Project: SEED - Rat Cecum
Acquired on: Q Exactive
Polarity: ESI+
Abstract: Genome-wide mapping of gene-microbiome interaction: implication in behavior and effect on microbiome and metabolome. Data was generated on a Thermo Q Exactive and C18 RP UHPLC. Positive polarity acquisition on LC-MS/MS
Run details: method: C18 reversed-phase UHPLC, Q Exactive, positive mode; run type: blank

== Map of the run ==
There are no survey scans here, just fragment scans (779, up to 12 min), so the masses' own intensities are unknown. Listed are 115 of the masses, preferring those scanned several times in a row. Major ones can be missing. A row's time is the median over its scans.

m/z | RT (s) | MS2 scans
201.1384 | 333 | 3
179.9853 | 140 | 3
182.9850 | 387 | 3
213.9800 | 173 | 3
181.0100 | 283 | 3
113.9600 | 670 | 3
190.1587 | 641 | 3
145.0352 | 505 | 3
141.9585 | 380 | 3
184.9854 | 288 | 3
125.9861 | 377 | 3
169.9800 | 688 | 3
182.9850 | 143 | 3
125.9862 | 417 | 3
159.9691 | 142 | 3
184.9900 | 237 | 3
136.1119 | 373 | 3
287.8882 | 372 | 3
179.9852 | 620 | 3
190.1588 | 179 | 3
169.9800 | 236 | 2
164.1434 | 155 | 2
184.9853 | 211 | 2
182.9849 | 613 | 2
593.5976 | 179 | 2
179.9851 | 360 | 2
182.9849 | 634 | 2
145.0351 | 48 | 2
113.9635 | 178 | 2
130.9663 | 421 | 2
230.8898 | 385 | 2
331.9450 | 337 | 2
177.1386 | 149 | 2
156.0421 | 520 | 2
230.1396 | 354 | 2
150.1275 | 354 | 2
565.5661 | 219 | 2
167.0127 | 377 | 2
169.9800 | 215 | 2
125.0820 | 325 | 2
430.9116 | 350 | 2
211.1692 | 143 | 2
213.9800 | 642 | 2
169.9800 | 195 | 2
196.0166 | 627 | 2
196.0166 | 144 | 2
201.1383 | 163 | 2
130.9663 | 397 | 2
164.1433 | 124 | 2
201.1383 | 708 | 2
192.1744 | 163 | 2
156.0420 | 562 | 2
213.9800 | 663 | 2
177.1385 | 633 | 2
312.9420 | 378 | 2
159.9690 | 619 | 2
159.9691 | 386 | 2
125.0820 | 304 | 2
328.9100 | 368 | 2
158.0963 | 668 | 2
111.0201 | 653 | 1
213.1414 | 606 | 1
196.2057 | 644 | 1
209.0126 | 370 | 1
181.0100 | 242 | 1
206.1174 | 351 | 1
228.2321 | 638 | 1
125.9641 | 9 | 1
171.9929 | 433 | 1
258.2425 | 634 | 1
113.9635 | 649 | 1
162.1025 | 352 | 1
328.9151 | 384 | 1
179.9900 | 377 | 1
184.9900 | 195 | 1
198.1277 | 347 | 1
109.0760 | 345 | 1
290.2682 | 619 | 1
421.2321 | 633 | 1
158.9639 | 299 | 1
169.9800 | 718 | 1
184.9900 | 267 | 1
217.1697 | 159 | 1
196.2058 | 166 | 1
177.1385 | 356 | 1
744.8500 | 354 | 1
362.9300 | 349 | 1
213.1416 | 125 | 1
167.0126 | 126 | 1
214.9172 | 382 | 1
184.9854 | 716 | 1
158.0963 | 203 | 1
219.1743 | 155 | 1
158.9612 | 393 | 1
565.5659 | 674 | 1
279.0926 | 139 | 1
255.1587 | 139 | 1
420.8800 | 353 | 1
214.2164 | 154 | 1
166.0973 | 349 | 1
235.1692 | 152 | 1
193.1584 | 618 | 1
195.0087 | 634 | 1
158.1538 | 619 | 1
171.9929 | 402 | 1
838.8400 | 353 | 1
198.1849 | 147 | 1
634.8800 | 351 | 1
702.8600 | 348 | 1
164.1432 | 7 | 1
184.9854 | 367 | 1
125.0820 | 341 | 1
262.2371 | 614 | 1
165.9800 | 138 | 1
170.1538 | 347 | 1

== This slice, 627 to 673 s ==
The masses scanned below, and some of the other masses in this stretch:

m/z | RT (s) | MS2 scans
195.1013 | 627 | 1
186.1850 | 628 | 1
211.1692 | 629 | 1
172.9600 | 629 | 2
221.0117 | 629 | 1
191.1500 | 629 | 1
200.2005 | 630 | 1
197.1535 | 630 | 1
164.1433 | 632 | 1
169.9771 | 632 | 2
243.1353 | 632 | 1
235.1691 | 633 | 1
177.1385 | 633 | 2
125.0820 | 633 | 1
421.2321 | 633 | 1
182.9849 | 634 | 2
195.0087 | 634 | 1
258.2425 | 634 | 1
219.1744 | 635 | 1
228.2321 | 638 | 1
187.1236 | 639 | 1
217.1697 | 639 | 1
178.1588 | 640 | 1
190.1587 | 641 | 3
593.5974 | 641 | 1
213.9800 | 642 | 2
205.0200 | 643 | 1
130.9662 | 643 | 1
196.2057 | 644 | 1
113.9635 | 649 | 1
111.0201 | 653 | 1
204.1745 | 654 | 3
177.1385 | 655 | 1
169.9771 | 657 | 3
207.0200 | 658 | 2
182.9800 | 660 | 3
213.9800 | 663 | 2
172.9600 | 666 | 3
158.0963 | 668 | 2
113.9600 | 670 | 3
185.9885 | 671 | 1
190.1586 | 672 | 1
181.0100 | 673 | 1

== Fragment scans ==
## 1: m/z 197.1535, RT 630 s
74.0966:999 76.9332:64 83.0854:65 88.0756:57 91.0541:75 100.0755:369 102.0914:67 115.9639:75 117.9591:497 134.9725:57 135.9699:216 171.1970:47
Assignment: Best ion formula, uncertain: C12H21O2+. Some main peaks are unassigned, so the spectrum may be mixed.

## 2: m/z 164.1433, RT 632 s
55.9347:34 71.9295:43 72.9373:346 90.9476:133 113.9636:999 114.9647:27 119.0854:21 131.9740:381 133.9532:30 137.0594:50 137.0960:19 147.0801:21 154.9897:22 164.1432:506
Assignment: Reads as inorganic or metal-containing ion. Estimated probability 0.80.

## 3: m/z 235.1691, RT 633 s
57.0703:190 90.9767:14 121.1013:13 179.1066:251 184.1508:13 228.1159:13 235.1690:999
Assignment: Fragment formulas: 179.1066 C11H15O2+, 121.1013 C9H13+, 57.0703 C4H9+. [M+H]+ of C15H22O2; a weak lead is 3,5-Ditert-butyl-4-hydroxybenzaldehyde, CC(C)(C)c1cc(C=O)cc(C(C)(C)C)c1O or something close to it. Estimated probability 0.58.
Structure candidates for C15H22O2 [M+H]+, most likely first: 3,5-Ditert-butyl-4-hydroxybenzaldehyde, CC(C)(C)c1cc(C=O)cc(C(C)(C)C)c1O (47%) | 3,5-Di-tert-butylsalicylaldehyde, CC(C)(C)c1cc(C=O)c(O)c(C(C)(C)C)c1 (6%) | not listed (47%)

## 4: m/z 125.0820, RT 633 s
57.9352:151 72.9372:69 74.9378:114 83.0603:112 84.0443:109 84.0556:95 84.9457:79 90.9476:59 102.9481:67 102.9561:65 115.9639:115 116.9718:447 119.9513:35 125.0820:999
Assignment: Peaks explained: 84.0556 C3H6N3+, 83.0603 C4H7N2+. Best ion formula, uncertain: C5H9N4+.

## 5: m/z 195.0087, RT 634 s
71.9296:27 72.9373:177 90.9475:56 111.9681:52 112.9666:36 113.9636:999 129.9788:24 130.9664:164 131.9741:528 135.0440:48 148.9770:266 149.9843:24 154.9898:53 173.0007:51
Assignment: Reads as inorganic or metal-containing ion. Estimated probability 0.80.

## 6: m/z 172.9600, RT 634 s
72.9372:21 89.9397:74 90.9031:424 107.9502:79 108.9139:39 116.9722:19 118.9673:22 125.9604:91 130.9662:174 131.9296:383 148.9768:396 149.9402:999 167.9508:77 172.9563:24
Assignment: Reads as inorganic or metal-containing ion. Estimated probability 0.80.

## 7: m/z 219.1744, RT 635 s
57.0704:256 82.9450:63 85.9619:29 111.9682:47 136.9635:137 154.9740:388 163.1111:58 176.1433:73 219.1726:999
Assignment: Precursor loses C4H8 to 163.1111.

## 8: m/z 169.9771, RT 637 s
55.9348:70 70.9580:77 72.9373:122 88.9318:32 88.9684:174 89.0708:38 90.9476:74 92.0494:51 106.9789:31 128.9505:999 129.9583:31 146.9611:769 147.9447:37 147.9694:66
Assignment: Reads as inorganic or metal-containing ion. Estimated probability 0.80.

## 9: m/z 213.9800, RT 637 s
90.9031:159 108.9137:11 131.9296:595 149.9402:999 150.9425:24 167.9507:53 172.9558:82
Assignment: Reads as inorganic or metal-containing ion. Estimated probability 0.80.

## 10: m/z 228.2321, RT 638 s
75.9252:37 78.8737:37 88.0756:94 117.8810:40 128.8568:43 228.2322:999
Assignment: Ion C14H30NO+, likely [M+H]+ of C14H29NO; structure open.

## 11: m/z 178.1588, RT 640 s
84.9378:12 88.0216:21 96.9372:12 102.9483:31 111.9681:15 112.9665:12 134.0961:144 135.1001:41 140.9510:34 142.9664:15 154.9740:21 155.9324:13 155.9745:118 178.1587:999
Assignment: The ion is C12H20N+. This scan alone may not settle the call.

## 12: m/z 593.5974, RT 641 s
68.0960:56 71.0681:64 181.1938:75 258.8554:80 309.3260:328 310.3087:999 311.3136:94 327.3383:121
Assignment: Assigned product ions: 327.3383 C20H43N2O+, 309.3260 C20H41N2+. The ion is C38H77N2O2+.

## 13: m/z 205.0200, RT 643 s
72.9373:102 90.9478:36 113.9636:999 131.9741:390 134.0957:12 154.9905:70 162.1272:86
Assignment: Reads as inorganic or metal-containing ion. Estimated probability 0.80.

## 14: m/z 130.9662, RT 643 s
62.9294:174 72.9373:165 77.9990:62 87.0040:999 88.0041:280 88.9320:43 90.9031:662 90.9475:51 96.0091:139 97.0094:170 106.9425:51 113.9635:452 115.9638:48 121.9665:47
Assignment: Reads as inorganic or metal-containing ion. Estimated probability 0.80.

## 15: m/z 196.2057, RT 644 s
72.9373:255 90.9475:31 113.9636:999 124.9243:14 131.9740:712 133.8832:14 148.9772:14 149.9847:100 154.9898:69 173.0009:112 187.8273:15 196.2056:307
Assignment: Reads as inorganic or metal-containing ion. Estimated probability 0.80.

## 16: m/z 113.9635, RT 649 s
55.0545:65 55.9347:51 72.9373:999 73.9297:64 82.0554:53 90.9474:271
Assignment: Likely iron adduct ion: FeC2H4NO+. Estimated probability 0.97.

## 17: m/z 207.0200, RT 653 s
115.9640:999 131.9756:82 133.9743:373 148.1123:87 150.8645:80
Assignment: Reads as inorganic or metal-containing ion. This scan alone may not settle the call. Estimated probability 0.78.

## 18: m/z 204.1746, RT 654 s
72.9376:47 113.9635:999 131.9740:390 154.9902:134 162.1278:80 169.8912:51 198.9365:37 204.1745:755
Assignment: Best ion formula, uncertain: C14H22N+. The call may need more than this one scan. Some main peaks are unassigned, so the spectrum may be mixed.

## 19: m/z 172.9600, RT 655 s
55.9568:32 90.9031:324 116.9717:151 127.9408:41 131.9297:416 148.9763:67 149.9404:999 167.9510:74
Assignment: Reads as inorganic or metal-containing ion. Estimated probability 0.80.

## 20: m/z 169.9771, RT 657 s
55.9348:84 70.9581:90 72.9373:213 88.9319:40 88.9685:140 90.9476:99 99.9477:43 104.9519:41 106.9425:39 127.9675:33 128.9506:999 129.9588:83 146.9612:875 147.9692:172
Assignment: Reads as inorganic or metal-containing ion. Estimated probability 0.80.

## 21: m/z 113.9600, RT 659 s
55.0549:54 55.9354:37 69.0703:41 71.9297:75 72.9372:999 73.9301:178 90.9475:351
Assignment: Reads as inorganic or metal-containing ion. Estimated probability 0.80.

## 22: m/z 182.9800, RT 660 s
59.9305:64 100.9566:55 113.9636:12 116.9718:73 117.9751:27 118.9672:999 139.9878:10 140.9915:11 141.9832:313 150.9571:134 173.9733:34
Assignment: Reads as inorganic or metal-containing ion. Estimated probability 0.80.

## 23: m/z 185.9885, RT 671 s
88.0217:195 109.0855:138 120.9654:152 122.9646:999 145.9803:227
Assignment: Reads as inorganic or metal-containing ion. Estimated probability 0.80.

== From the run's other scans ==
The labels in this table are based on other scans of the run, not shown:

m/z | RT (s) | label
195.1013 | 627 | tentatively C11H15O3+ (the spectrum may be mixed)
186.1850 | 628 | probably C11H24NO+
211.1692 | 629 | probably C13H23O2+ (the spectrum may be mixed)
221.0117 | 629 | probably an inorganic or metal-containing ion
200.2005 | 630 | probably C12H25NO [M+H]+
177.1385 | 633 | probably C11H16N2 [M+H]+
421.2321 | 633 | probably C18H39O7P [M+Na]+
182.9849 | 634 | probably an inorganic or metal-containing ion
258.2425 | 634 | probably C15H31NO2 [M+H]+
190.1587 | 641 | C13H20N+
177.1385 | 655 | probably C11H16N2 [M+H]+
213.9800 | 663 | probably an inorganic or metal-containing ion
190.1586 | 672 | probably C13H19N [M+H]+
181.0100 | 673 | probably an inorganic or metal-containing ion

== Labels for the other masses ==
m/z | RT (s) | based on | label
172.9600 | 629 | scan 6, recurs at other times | probably an inorganic or metal-containing ion (perhaps background, or a peak's tail)
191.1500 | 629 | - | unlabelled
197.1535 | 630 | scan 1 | tentatively C12H21O2+ (the spectrum may be mixed)
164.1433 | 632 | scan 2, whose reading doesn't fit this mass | unlabelled
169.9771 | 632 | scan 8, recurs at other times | probably an inorganic or metal-containing ion (perhaps background, or a peak's tail)
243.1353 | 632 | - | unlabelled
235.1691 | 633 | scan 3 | tentatively 3,5-Ditert-butyl-4-hydroxybenzaldehyde or an isomer, C15H22O2 [M+H]+, usually a lab contaminant
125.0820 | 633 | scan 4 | tentatively C5H9N4+
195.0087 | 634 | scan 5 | probably an inorganic or metal-containing ion
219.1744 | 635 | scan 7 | unlabelled
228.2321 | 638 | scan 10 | probably C14H29NO [M+H]+
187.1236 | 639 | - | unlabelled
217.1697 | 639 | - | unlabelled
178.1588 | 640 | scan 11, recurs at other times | probably C12H20N+ (perhaps background, or a peak's tail)
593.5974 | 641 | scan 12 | probably C38H77N2O2+
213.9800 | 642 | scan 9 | probably an inorganic or metal-containing ion
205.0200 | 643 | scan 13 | probably an inorganic or metal-containing ion
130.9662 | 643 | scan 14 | probably an inorganic or metal-containing ion
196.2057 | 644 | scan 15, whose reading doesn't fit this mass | unlabelled
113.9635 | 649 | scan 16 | probably an iron adduct ion
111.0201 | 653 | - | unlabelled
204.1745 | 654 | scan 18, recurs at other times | tentatively C14H22N+ (the spectrum may be mixed) (perhaps background, or a peak's tail)
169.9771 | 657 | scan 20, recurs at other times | probably an inorganic or metal-containing ion (perhaps background, or a peak's tail)
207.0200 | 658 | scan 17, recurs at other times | probably an inorganic or metal-containing ion (perhaps background, or a peak's tail)
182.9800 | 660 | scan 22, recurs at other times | probably an inorganic or metal-containing ion (perhaps background, or a peak's tail)
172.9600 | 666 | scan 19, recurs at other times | probably an inorganic or metal-containing ion (perhaps background, or a peak's tail)
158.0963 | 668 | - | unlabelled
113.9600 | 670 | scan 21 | probably an inorganic or metal-containing ion
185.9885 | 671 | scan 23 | probably an inorganic or metal-containing ion